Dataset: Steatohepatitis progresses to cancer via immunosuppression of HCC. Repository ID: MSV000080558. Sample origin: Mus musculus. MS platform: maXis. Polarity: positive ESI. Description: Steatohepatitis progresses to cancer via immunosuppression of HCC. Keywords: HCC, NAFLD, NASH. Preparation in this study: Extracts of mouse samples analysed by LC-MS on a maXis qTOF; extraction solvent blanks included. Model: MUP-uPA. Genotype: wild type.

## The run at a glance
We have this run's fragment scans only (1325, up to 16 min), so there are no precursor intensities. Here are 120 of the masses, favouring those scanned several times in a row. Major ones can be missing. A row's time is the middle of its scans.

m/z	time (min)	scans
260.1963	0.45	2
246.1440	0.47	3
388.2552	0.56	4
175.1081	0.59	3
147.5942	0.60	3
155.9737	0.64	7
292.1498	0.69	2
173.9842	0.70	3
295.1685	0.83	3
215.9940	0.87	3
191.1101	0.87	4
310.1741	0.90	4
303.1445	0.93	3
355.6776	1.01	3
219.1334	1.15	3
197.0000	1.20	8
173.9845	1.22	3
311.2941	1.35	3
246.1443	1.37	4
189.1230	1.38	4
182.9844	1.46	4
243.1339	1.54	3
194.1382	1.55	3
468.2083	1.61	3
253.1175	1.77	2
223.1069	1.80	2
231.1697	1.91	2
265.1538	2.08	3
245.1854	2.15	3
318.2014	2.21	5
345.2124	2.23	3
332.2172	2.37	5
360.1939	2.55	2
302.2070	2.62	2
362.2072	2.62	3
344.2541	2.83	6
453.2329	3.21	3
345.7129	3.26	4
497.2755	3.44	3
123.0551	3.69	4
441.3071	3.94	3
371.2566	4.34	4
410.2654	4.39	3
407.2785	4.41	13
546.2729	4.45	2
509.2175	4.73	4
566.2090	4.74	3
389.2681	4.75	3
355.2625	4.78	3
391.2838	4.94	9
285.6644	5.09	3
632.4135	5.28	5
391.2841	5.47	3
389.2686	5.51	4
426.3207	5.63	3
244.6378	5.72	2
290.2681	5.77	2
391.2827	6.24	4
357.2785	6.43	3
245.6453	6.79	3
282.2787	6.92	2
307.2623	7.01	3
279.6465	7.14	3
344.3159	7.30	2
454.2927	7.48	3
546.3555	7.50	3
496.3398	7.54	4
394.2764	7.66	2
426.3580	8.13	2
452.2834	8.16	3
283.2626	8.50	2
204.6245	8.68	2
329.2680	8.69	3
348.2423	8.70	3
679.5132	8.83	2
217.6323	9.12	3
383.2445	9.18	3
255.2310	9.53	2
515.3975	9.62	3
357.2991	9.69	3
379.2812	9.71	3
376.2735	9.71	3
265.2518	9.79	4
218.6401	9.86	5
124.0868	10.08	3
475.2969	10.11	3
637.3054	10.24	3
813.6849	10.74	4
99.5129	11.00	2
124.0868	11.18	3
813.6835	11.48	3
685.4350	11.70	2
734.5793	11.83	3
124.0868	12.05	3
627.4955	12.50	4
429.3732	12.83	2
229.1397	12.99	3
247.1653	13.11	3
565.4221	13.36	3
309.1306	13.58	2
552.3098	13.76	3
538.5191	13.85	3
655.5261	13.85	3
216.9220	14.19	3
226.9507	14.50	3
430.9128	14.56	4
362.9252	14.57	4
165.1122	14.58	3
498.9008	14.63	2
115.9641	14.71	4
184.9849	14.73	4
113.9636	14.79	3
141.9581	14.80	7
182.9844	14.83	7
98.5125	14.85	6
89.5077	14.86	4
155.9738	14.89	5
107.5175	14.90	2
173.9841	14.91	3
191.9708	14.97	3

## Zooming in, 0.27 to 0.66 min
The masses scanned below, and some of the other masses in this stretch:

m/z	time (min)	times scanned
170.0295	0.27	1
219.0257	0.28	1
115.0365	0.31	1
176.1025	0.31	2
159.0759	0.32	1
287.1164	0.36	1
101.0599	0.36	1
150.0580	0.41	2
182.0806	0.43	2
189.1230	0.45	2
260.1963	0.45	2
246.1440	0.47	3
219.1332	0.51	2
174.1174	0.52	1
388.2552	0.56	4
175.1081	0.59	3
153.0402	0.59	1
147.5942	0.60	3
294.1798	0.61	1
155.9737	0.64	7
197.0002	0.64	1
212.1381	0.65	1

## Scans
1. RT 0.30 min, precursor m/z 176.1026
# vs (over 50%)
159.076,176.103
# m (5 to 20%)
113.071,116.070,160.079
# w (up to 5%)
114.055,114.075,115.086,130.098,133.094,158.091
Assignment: C6H13N3O3, seen as [M+H]+. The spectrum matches Citrulline, NC(=O)NCCCC(N)C(=O)O (MSI level 2). Class: Organic acids and derivatives / Carboxylic acids and derivatives.
Peak assignments: 176.103 C6H14N3O3+ (precursor) | 159.076 C6H11N2O3+ (loss of NH3) | 130.098 C5H12N3O+ (loss of CH2O2) | 116.070 C5H10NO2+ (loss of CH4N2O) | 115.086 C5H11N2O+ (loss of CH3NO2) | 114.055 C5H8NO2+ (loss of CH6N2O) | 113.071 C5H9N2O+ (loss of CH5NO2)

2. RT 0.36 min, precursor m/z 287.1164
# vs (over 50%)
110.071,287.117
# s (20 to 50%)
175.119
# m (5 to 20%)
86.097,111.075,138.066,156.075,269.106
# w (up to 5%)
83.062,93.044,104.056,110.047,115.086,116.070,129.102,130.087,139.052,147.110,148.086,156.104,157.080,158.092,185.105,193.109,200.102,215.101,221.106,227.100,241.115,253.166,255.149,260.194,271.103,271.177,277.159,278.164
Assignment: Likely formula C11H18N4O3S ([M+H]+, ion C11H19N4O3S+). Class: Carboxylic acids and derivatives.
Structure candidates for C11H18N4O3S [M+H]+, most likely first: Histidylmethionine, CSCCC(NC(=O)C(N)Cc1c[nH]cn1)C(=O)O (21%) | methionylhistidine, CSCCC(N)C(=O)NC(Cc1cnc[nH]1)C(=O)O (6%) | CSCCC(N)C(=O)OC(=O)C(N)Cc1cnc[nH]1 (4%) | something else (69%)
Peak assignments: 287.117 C11H19N4O3S+ (precursor) | 269.106 C11H17N4O2S+ (loss of H2O) | 175.119 C6H15N4O2+ (loss of C5H4OS) | 158.092 C6H12N3O2+ (loss of C5H7NOS) | 138.066 C6H8N3O+ (loss of C5H11NO2S) | 110.071 C5H8N3+ (loss of C6H11NO3S) | 86.097 C5H12N+

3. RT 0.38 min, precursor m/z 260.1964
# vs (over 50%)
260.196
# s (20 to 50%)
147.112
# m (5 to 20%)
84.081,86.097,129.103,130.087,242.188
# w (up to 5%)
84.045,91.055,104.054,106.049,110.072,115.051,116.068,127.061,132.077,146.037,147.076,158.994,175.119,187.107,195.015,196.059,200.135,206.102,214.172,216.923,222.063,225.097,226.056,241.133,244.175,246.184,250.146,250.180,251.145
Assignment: Likely formula C12H25N3O3 ([M+H]+, ion C12H26N3O3+). Class: Carboxylic acids and derivatives.
Structure candidates for C12H25N3O3 [M+H]+, most likely first: isoleucyl-lysine, CCC(C)C(N)C(=O)NC(CCCCN)C(=O)O (20%) | leucyllysine, CC(C)CC(N)C(=O)NC(CCCCN)C(=O)O (12%) | something else (68%)
Peak assignments: 260.196 C12H26N3O3+ (precursor) | 187.107 C8H15N2O3+ (loss of C4H11N) | 147.112 C6H15N2O2+ (loss of C6H11NO) | 147.076 C5H11N2O3+ (loss of C7H15N) | 132.077 C4H10N3O2+ (loss of C8H16O) | 130.087 C6H12NO2+ (loss of C6H14N2O) | 129.103 C6H13N2O+ (loss of C6H13NO2) | 110.072 C5H8N3+ | 106.049 C3H8NO3+ (loss of C9H18N2) | 91.055 C7H7+ | 84.081 C5H10N+ (loss of C7H16N2O3) | 84.045 C4H6NO+ (loss of C8H20N2O2)

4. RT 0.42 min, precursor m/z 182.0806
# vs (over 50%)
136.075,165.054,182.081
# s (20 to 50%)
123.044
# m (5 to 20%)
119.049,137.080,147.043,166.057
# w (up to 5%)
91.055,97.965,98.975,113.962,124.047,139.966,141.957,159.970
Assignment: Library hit: Tyrosine; C9H11NO3; [M+H]+; NC(Cc1ccc(O)cc1)C(=O)O.
Peak assignments: 182.081 C9H12NO3+ (precursor) | 165.054 C9H9O3+ (loss of NH3) | 147.043 C9H7O2+ (loss of H2O + NH3) | 136.075 C8H10NO+ (loss of CH2O2) | 123.044 C7H7O2+ (loss of C2H5NO) | 119.049 C8H7O+ (loss of CH5NO2) | 91.055 C7H7+ (loss of C2H5NO3)

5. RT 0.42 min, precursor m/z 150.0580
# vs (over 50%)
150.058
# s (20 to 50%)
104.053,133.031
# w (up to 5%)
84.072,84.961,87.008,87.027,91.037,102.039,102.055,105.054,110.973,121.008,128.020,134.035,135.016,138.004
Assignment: [M+H]+ of C5H11NO2S: Methionine, CSCCC(N)C(=O)O.
Structure candidates for C5H11NO2S [M+H]+, most likely first: Methionine, CSCCC(N)C(=O)O (91%) | something else (9%)
Peak assignments: 150.058 C5H12NO2S+ (precursor) | 133.031 C5H9O2S+ (loss of NH3) | 104.053 C4H10NS+ (loss of CH2O2) | 102.055 C4H8NO2+ (loss of CH4S)

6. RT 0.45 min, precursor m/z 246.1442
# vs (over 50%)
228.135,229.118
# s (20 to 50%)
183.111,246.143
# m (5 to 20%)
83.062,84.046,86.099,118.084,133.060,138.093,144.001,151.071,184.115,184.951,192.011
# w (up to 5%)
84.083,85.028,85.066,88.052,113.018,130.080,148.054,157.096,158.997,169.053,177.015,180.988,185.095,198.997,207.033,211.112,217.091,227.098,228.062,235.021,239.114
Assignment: Likely formula C10H19N3O4 ([M+H]+, ion C10H20N3O4+). Class: Carboxylic acids and derivatives. A better scan would help confirm this.
Peak assignments: 246.143 C10H20N3O4+ (precursor) | 229.118 C10H17N2O4+ (loss of NH3) | 228.135 C10H18N3O3+ (loss of H2O) | 151.071 C4H11N2O4+ (loss of C6H9N) | 133.060 C4H9N2O3+ (loss of C6H11NO)

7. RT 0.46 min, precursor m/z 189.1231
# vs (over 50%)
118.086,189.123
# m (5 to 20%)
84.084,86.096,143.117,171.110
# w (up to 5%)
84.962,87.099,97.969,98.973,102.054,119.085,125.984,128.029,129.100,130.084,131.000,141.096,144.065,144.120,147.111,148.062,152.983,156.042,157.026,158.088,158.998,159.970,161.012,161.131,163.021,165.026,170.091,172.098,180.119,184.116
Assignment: Likely formula C8H16N2O3 ([M+H]+, ion C8H17N2O3+). Class: Carboxylic acids and derivatives.
Structure candidates for C8H16N2O3 [M+H]+, most likely first: 2-(3-aminopropanoylamino)-3-methylbutanoic acid, CC(C)C(NC(=O)CCN)C(=O)O (31%) | Ala-Val, CC(N)C(=O)NC(C(=O)O)C(C)C (5%) | something else (64%)
Peak assignments: 189.123 C8H17N2O3+ (precursor) | 172.098 C8H14NO3+ (loss of NH3) | 144.065 C6H10NO3+ (loss of C2H7N) | 143.117 C7H15N2O+ (loss of CH2O2) | 118.086 C5H12NO2+ (loss of C3H5NO) | 86.096 C5H12N+ (loss of C3H5NO3)

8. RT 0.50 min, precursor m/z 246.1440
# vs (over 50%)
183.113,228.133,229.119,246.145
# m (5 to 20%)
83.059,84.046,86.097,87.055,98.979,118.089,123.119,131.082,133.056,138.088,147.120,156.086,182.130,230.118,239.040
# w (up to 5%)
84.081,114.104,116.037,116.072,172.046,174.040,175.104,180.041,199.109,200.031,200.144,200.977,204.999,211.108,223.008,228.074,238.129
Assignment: Likely formula C10H19N3O4 ([M+H]+, ion C10H20N3O4+). Class: Carboxylic acids and derivatives. A better scan would help confirm this.
Peak assignments: 246.145 C10H20N3O4+ (precursor) | 228.133 C10H18N3O3+ (loss of H2O) | 211.108 C10H15N2O3+ (loss of H2O + NH3) | 183.113 C9H15N2O2+ (loss of CH5NO2) | 131.082 C5H11N2O2+ (loss of C5H9NO2) | 87.055 C3H7N2O+ (loss of C7H13NO3) | 86.097 C5H12N+ (loss of C5H8N2O4) | 84.081 C5H10N+ (loss of C5H10N2O4)

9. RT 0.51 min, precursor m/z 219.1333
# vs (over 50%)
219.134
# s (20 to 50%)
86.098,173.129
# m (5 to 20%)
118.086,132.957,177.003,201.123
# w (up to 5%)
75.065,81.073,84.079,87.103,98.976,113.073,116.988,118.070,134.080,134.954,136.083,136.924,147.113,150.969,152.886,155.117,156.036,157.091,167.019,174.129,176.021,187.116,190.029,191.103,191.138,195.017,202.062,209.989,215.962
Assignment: Likely formula C9H18N2O4 ([M+H]+, ion C9H19N2O4+).

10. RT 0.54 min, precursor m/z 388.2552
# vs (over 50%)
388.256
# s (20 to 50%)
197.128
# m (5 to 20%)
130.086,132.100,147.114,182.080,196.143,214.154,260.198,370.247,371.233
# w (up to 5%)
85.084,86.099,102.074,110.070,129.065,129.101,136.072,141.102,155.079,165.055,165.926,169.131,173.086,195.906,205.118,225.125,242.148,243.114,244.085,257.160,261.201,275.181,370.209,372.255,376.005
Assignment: [M+H]+ of C17H33N5O5; a weak lead is glutaminylleucyllysine, CC(C)CC(NC(=O)C(N)CCC(N)=O)C(=O)NC(CCCCN)C(=O)O or something close to it.
Structure candidates for C17H33N5O5 [M+H]+, most likely first: glutaminylleucyllysine, CC(C)CC(NC(=O)C(N)CCC(N)=O)C(=O)NC(CCCCN)C(=O)O (22%) | glutaminylisoleucyllysine, CCC(C)C(NC(=O)C(N)CCC(N)=O)C(=O)NC(CCCCN)C(=O)O (13%) | leucylglutaminyllysine, CC(C)CC(N)C(=O)NC(CCC(N)=O)C(=O)NC(CCCCN)C(=O)O (6%) | something else (59%)
Peak assignments: 388.256 C17H34N5O5+ (precursor) | 257.160 C11H21N4O3+ (loss of C6H13NO2) | 242.148 C11H20N3O3+ (loss of C6H14N2O2) | 225.125 C14H15N3+• | 214.154 C10H20N3O2+ (loss of C7H14N2O3) | 205.118 C8H17N2O4+ (loss of C9H17N3O) | 197.128 C10H17N2O2+ (loss of C7H17N3O3) | 182.080 C7H10N4O2+• | 165.055 C9H9O3+ | 141.102 C7H13N2O+ | 136.072 C3H10N3O3+ | 130.086 C6H12NO2+

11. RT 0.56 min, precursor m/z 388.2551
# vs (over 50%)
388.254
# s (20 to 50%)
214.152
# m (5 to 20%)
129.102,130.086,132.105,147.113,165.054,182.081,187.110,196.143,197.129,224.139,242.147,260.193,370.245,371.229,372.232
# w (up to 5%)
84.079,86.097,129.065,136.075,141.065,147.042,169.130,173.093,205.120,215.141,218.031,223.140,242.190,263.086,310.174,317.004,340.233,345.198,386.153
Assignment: Composition C17H34N5O5+; not identified further. Class: Polypeptides.
Peak assignments: 388.254 C17H34N5O5+ (precursor) | 371.229 C17H31N4O5+ (loss of NH3) | 370.245 C17H32N5O4+ (loss of H2O) | 340.233 C16H30N5O3+ (loss of CH4O2) | 310.174 C15H24N3O4+ | 242.147 C6H20N5O5+ (loss of C11H14) | 224.139 C11H18N3O2+ (loss of C6H16N2O3) | 223.140 C7H19N4O4+ (loss of C10H15NO) | 205.120 C11H15N3O+• | 197.129 C10H17N2O2+ (loss of C7H17N3O3) | 196.143 C10H18N3O+ (loss of C7H16N2O4) | 187.110 C11H13N3+• | 182.081 C9H12NO3+ | 165.054 C9H9O3+ | 147.113 C6H15N2O2+ | 147.042 C7H5N3O+• | 141.065 C6H9N2O2+ | 136.075 C8H10NO+ | 130.086 C6H12NO2+ | 129.102 C6H13N2O+ | 129.065 C5H9N2O2+ | 86.097 C5H12N+

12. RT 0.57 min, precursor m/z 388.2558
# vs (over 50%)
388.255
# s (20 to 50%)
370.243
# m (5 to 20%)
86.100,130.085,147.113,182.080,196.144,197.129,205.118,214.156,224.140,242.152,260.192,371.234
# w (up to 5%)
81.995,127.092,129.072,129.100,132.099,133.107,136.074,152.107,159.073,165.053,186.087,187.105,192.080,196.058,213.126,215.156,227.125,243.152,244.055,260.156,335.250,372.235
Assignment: Likely formula C17H33N5O5 ([M+H]+, ion C17H34N5O5+).
Structure candidates for C17H33N5O5 [M+H]+, most likely first: glutaminylleucyllysine, CC(C)CC(NC(=O)C(N)CCC(N)=O)C(=O)NC(CCCCN)C(=O)O (16%) | glutaminylisoleucyllysine, CCC(C)C(NC(=O)C(N)CCC(N)=O)C(=O)NC(CCCCN)C(=O)O (10%) | something else (74%)
Peak assignments: 388.255 C17H34N5O5+ (precursor) | 370.243 C17H32N5O4+ (loss of H2O) | 224.140 C13H20O3+• | 205.118 C8H17N2O4+ (loss of C9H17N3O) | 197.129 C10H17N2O2+ (loss of C7H17N3O3) | 196.144 C10H18N3O+ (loss of C7H16N2O4) | 192.080 C14H10N+ | 186.087 C7H12N3O3+ | 182.080 C9H12NO3+ | 165.053 C7H7N3O2+• | 152.107 C9H14NO+ | 147.113 C6H15N2O2+ | 136.074 C6H8N4+• | 130.085 C6H12NO2+

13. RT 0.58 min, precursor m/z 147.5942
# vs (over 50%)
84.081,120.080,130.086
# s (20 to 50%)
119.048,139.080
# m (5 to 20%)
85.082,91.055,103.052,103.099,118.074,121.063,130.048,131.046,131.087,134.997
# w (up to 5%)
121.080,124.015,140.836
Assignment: No confident formula. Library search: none.

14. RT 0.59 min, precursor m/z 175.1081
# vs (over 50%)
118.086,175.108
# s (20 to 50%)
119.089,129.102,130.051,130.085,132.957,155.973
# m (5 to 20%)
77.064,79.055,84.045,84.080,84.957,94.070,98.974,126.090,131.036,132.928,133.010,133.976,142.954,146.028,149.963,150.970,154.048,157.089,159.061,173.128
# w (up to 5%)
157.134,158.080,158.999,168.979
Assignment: Likely formula C7H14N2O3 ([M+H]+, ion C7H15N2O3+).

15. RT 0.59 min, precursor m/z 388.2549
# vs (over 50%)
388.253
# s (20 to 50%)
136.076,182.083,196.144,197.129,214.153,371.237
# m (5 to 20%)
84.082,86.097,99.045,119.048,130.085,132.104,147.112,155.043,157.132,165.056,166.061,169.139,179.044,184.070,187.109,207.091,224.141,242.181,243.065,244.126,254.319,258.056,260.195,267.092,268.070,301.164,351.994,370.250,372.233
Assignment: Best ion formula, uncertain: C17H34N5O5+. A better scan would help confirm this.
Structure candidates for C17H33N5O5 [M+H]+, most likely first: glutaminylleucyllysine, CC(C)CC(NC(=O)C(N)CCC(N)=O)C(=O)NC(CCCCN)C(=O)O (10%) | glutaminylisoleucyllysine, CCC(C)C(NC(=O)C(N)CCC(N)=O)C(=O)NC(CCCCN)C(=O)O (6%) | something else (84%)
Peak assignments: 388.253 C17H34N5O5+ (precursor) | 301.164 C13H23N3O5+• | 224.141 C13H20O3+• | 207.091 C14H11N2+ | 197.129 C10H17N2O2+ (loss of C7H17N3O3) | 196.144 C10H18N3O+ (loss of C7H16N2O4) | 187.109 C11H13N3+• | 182.083 C12H10N2+• | 179.044 C8H7N2O3+ | 165.056 C12H7N+• | 147.112 C6H15N2O2+ | 136.076 C8H10NO+ | 119.048 C8H7O+ | 99.045 C5H7O2+

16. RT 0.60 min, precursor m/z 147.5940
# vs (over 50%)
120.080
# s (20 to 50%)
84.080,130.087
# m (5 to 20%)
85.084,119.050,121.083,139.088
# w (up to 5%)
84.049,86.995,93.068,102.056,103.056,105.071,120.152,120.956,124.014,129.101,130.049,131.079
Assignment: No confident formula. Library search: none.

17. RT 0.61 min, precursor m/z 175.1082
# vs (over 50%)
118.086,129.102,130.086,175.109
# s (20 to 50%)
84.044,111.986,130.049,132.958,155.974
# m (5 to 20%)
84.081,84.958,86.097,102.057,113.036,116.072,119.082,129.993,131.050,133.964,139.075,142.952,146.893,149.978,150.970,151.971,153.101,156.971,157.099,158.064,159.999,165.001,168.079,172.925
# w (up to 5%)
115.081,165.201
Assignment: Neutral losses: CH3NO to 130.086, CH2O2 to 129.102, C3H9NO2 to 84.044. Candidate ion formulas, none certain: C7H15N2O3+ 0.58. The first would be C7H14N2O3 as [M+H]+. Assuming C7H15N2O3+: fragments: 130.086 C6H12NO2+, 130.049 C5H8NO3+, 129.102 C6H13N2O+, 118.086 C5H12NO2+, 86.097 C5H12N+, 84.081 C5H10N+, 84.044 C4H6NO+. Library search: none.

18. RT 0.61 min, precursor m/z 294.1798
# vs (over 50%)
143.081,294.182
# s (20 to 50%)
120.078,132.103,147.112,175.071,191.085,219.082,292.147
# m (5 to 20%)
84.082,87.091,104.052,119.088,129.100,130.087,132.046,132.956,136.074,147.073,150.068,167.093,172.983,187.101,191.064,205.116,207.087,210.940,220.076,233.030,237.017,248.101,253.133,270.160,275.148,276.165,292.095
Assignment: Small ions: 147.112 C6H15N2O2+, 143.081 C6H11N2O2+, 130.087 C6H12NO2+, 87.091 C4H11N2+. No confident formula. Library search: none.

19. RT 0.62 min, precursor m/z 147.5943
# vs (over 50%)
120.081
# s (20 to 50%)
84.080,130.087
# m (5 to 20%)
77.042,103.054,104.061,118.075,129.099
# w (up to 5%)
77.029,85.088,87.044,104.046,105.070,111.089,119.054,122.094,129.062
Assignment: No confident formula. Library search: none.

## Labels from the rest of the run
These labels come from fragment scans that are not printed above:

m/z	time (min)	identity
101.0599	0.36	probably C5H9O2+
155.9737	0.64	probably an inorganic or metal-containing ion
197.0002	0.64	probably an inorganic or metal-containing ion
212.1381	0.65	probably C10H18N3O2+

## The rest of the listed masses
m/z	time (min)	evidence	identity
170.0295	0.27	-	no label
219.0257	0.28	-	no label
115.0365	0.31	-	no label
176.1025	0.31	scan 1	putatively Citrulline, C6H13N3O3 [M+H]+
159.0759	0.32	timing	probably [M+H-NH3]+ of the molecule that gives 176.1025 (putatively Citrulline)
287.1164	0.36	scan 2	probably C11H18N4O3S [M+H]+
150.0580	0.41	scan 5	Methionine, C5H11NO2S [M+H]+
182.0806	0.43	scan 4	putatively Tyrosine, C9H11NO3 [M+H]+
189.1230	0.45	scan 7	probably C8H16N2O3 [M+H]+
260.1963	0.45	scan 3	probably C12H25N3O3 [M+H]+
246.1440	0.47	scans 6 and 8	probably C10H19N3O4 [M+H]+
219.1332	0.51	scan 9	probably C9H18N2O4 [M+H]+
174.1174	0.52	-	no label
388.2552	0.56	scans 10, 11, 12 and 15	tentatively glutaminylleucyllysine or an isomer, C17H33N5O5 [M+H]+
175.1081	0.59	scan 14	probably C7H14N2O3 [M+H]+
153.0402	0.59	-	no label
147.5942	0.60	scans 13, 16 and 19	no label
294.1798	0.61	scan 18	no label

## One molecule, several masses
- At 0.31 min, 2 masses probably come from one molecule, putatively Citrulline (C6H13N3O3): 176.1025 [M+H]+ and 159.0759 [M+H-NH3]+.